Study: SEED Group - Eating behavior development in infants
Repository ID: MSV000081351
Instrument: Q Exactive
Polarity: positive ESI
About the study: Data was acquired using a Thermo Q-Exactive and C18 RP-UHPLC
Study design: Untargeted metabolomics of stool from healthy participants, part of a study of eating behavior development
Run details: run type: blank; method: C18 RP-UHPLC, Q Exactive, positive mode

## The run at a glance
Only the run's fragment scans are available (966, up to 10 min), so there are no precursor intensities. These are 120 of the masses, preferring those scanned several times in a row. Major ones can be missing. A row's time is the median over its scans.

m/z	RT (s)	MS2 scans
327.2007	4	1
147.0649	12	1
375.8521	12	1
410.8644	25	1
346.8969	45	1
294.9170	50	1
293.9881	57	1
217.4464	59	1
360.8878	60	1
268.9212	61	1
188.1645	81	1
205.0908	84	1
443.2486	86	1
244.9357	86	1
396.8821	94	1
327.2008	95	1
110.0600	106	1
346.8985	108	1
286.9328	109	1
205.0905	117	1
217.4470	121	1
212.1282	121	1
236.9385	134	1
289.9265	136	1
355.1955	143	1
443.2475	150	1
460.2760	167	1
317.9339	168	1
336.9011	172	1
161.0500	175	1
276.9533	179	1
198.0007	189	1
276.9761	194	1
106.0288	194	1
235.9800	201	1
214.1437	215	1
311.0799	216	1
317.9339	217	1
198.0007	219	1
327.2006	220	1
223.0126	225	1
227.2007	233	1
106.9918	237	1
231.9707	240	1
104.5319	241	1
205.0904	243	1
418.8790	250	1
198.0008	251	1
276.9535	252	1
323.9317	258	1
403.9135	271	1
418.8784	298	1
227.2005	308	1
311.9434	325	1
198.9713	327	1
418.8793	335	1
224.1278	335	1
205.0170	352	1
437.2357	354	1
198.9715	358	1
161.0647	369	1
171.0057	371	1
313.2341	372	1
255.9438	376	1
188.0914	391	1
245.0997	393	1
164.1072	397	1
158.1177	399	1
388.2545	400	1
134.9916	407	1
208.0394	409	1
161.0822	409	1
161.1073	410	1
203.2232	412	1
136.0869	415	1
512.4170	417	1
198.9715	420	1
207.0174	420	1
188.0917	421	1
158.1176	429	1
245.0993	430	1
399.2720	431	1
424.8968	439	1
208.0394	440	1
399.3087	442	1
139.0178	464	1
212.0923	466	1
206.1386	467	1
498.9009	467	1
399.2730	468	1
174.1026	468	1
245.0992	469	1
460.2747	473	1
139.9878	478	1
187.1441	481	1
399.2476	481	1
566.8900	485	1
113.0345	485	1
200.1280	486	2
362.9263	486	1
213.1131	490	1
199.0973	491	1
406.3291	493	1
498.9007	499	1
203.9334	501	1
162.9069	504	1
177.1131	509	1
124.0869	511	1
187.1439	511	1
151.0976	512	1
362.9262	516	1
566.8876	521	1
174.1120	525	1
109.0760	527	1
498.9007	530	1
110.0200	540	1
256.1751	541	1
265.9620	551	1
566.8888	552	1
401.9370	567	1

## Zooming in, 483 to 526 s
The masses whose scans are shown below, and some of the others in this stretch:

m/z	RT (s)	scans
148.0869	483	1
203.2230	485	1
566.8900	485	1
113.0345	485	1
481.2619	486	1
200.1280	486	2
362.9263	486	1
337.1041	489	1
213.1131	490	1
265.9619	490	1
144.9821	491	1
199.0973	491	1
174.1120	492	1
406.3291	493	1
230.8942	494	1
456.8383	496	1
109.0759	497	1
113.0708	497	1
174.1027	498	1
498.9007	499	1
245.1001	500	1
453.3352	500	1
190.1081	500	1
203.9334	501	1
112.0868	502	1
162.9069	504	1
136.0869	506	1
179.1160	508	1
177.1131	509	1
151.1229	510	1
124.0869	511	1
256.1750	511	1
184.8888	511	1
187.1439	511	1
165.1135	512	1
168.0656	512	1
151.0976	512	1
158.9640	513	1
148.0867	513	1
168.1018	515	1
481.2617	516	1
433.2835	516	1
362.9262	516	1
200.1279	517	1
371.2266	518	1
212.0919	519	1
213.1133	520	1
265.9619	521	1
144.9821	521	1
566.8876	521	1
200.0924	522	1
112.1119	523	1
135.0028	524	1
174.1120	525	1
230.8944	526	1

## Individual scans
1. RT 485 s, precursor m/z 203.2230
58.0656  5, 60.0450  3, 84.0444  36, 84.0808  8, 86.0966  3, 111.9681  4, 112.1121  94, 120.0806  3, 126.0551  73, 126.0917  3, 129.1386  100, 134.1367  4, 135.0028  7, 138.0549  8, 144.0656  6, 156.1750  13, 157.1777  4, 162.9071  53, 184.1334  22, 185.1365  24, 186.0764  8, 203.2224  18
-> Tentatively Spermine, NCCCNCCCCNCCCN (C10H26N4, [M+H]+). Much of the strong signal is not assigned to this ion.

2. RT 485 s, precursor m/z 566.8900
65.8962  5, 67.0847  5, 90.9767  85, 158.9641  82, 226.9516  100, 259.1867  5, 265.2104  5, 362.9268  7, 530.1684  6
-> Likely salt cluster ion. Confidence 0.80.

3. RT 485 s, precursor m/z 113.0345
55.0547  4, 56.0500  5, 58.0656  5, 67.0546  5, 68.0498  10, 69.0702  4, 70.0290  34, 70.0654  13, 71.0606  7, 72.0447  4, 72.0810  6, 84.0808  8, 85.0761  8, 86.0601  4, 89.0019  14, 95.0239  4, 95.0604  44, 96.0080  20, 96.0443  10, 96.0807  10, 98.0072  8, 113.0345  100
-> Tentatively Uracil, O=c1cc[nH]c(=O)[nH]1 (C4H4N2O2, [M+H]+).

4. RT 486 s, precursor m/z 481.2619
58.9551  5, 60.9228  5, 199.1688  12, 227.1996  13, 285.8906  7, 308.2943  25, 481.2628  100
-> The ion is C20H42NaO11+. This ion alone may not settle the call.

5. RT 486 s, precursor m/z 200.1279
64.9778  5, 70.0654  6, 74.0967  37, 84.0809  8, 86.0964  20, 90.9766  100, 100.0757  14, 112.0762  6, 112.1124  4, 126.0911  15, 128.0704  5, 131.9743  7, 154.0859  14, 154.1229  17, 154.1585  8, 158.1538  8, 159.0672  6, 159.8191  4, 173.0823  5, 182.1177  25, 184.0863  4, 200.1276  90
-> Best ion formula, uncertain: C10H18NO3+. Confidence 0.81.
Peak assignments:
m/z 200.1276 C10H18NO3+ precursor
m/z 182.1177 C10H16NO2+ loss of H2O
m/z 154.1229 C9H16NO+ loss of CH2O2
m/z 154.0859 C8H12NO2+ loss of C2H6O
m/z 128.0704 C6H10NO2+ loss of C4H8O
m/z 126.0911 C7H12NO+ loss of C3H6O2
m/z 112.1124 C7H14N+ loss of C3H4O3
m/z 112.0762 C6H10NO+ loss of C4H8O2
m/z 100.0757 C5H10NO+ loss of C5H8O2
m/z 86.0964 C5H12N+ loss of C5H6O3
m/z 84.0809 C5H10N+ loss of C5H8O3
m/z 74.0967 C4H12N+ loss of C6H6O3
m/z 70.0654 C4H8N+ loss of C6H10O3

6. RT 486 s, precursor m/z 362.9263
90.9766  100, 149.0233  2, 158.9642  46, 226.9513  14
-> Likely salt cluster ion. Confidence 0.94.

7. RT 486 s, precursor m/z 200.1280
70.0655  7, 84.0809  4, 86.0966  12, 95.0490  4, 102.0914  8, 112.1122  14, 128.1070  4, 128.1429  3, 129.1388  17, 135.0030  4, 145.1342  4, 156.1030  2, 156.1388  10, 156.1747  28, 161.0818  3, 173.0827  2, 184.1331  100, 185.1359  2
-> The ion is C10H18NO3+.

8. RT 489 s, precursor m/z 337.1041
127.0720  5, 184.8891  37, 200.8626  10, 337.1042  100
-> The ion is C18H18NaO5+. This ion alone may not settle the call.

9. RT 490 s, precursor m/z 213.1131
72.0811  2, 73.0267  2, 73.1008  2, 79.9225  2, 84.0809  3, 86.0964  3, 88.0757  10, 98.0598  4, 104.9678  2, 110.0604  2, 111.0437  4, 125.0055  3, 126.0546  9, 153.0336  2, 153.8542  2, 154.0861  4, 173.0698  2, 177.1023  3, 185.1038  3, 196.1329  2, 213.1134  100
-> Low-mass fragments fit 88.0757 C4H10NO+, 84.0809 C5H10N+, 73.1008 C5H13+, 72.0811 C4H10N+. Possible markers: 84.0809 (lysine or pipecolate immonium).

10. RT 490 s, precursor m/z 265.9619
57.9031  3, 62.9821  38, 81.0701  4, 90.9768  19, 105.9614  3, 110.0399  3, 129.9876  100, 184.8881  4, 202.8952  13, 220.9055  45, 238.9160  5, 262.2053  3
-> Likely inorganic or metal-containing ion. Confidence 0.80.

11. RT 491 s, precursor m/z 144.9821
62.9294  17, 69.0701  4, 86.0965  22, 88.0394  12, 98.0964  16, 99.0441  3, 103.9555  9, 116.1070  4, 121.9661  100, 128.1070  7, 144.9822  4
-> Likely inorganic or metal-containing ion. Confidence 0.80.

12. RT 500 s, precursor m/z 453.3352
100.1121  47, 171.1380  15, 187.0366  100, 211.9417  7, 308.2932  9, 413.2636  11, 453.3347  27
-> Low-mass fragments fit 171.1380 C10H19O2+, 100.1121 C6H14N+.

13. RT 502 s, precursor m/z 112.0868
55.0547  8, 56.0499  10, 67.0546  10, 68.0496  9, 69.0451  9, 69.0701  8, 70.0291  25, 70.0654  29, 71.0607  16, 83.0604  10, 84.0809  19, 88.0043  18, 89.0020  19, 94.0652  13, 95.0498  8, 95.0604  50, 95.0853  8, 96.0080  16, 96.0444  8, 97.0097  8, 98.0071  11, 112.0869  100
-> The ion is C5H10N3+.

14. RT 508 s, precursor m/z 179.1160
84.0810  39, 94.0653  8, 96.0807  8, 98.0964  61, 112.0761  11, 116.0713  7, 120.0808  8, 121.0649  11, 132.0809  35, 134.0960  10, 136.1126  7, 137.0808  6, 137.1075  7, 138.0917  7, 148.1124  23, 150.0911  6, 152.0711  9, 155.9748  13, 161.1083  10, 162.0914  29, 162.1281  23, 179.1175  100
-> Best ion formula, uncertain: C10H15N2O+. Confidence 0.80.
Peak assignments:
m/z 179.1175 C10H15N2O+ precursor
m/z 162.0914 C10H12NO+ loss of NH3
m/z 150.0911 C9H12NO+ loss of CH3N
m/z 138.0917 C8H12NO+ loss of C2H3N
m/z 137.1075 C8H13N2+ loss of C2H2O
m/z 136.1126 C9H14N+ loss of HNCO
m/z 134.0960 C9H12N+ loss of CH3NO
m/z 132.0809 C9H10N+ loss of CH5NO
m/z 121.0649 C8H9O+ loss of C2H6N2
m/z 120.0808 C8H10N+ loss of C2H5NO
m/z 112.0761 C6H10NO+ loss of C4H5N
m/z 98.0964 C6H12N+ loss of C4H3NO
m/z 96.0807 C6H10N+ loss of C4H5NO
m/z 94.0653 C6H8N+ loss of C4H7NO
m/z 84.0810 C5H10N+ loss of C5H5NO

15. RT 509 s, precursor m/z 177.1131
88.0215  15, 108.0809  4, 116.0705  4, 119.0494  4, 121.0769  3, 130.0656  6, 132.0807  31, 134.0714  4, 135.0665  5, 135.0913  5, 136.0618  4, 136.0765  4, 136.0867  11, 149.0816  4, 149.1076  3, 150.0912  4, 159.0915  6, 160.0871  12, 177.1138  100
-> The ion is C9H13N4+.

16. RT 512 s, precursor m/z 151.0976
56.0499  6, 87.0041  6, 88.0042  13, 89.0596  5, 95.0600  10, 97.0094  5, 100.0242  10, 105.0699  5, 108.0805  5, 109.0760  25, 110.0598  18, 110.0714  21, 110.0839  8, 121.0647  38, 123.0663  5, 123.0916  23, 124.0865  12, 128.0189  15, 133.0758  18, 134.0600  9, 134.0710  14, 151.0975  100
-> Best ion formula, uncertain: C7H11N4+.

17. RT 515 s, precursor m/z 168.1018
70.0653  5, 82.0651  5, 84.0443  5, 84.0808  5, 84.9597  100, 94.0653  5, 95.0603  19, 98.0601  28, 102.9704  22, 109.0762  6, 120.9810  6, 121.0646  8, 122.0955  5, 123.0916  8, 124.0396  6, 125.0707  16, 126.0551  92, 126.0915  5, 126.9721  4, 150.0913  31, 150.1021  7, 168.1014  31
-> The ion is C9H14NO2+.

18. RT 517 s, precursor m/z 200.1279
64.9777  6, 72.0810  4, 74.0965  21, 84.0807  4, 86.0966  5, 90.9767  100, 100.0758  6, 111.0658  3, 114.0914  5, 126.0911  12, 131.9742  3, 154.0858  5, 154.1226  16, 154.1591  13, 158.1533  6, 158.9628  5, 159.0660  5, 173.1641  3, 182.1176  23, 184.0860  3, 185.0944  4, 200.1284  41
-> Best ion formula, uncertain: C10H18NO3+.

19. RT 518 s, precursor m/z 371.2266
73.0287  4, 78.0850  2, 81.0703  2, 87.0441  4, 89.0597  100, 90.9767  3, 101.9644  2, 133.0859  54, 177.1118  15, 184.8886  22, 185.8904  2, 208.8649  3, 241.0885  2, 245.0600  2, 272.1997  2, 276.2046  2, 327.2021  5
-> [M+H]+ of C16H34O9, probably Octaethylene glycol, OCCOCCOCCOCCOCCOCCOCCOCCO. Confidence 0.89. Class: Organooxygen compounds.
Ranked candidates for C16H34O9 [M+H]+:
Octaethylene glycol, OCCOCCOCCOCCOCCOCCOCCOCCO 0.89
other 0.11
Peak assignments:
m/z 327.2021 C14H31O8+ loss of C2H4O
m/z 177.1118 C8H17O4+ (*CCOCCOCCOCCO)
m/z 133.0859 C6H13O3+ (*CCOCCOCCO)
m/z 89.0597 C4H9O2+ (*CCOCCO)

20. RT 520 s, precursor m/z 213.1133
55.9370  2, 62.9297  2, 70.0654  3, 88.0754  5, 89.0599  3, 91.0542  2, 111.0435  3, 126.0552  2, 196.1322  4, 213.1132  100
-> Best ion formula, uncertain: C12H13N4+. This ion alone may not settle the call.

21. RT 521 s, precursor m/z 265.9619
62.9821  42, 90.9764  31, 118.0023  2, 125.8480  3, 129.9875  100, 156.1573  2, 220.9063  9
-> Likely inorganic or metal-containing ion. Confidence 0.80.

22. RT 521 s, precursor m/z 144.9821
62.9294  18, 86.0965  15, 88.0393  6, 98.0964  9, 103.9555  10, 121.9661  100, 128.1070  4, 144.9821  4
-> Likely inorganic or metal-containing ion. Confidence 0.80.

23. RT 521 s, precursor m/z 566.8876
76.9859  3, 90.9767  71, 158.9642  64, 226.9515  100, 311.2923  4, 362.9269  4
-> Likely salt cluster ion. Confidence 0.80.

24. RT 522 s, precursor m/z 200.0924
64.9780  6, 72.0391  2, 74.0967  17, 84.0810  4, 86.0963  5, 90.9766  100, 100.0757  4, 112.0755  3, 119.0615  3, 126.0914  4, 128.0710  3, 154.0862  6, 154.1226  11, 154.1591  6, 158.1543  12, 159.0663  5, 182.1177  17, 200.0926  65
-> Best ion formula, uncertain: C9H14NO4+. The call may need more than this one scan.

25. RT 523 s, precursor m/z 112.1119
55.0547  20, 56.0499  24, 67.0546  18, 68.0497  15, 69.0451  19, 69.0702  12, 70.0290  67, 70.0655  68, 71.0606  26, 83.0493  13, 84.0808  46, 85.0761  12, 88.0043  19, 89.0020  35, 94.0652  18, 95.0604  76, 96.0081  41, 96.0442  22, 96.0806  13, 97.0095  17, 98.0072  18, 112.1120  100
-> C7H14N+; most likely C7H13N as [M+H]+. No structure assigned.

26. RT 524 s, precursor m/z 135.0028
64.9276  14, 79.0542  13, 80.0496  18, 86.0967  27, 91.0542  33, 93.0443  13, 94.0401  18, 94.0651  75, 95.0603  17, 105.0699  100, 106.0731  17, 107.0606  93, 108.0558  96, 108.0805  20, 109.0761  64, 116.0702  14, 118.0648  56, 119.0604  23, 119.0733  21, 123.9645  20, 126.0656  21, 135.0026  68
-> Likely inorganic or metal-containing ion. A better scan would help confirm this. Confidence 0.78.

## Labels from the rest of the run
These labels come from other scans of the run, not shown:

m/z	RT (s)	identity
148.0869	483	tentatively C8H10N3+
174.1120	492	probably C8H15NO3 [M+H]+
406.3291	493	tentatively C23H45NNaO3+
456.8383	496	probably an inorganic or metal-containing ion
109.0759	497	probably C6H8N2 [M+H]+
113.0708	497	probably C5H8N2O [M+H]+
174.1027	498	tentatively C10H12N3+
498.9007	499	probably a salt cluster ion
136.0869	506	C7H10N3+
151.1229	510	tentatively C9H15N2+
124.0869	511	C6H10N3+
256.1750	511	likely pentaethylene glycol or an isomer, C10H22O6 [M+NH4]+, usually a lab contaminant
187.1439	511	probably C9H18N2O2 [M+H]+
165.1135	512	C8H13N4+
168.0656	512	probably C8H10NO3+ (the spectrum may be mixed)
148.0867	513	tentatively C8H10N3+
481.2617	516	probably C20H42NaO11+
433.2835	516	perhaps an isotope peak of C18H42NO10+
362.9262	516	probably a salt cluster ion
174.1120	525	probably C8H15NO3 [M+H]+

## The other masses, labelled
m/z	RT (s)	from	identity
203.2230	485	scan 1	tentatively Spermine, C10H26N4 [M+H]+ (the spectrum may be mixed)
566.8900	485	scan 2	probably a salt cluster ion
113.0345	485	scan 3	tentatively Uracil, C4H4N2O2 [M+H]+
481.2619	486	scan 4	probably C20H42NaO11+
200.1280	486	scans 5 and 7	tentatively C10H18NO3+
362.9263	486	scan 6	probably a salt cluster ion
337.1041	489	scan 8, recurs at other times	probably C18H18NaO5+ (perhaps background, or a peak's tail)
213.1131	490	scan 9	unknown
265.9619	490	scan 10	probably an inorganic or metal-containing ion
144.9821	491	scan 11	probably an inorganic or metal-containing ion
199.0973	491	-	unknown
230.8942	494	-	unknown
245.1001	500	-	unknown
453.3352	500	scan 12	unknown
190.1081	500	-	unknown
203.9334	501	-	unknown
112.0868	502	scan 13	probably C5H10N3+
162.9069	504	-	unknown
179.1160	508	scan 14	tentatively C10H15N2O+
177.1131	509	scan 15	probably C9H13N4+
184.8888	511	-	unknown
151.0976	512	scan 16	tentatively C7H11N4+
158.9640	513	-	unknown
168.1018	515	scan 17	probably C9H14NO2+
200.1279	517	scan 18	tentatively C10H18NO3+
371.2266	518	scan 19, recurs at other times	likely Octaethylene glycol, C16H34O9 [M+H]+, usually a lab contaminant (perhaps background, or a peak's tail)
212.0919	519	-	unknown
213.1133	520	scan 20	tentatively C12H13N4+
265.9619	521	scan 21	probably an inorganic or metal-containing ion
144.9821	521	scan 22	probably an inorganic or metal-containing ion
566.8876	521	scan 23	probably a salt cluster ion
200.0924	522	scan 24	tentatively C9H14NO4+
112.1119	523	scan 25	probably C7H13N [M+H]+
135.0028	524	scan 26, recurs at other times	probably an inorganic or metal-containing ion (perhaps background, or a peak's tail)
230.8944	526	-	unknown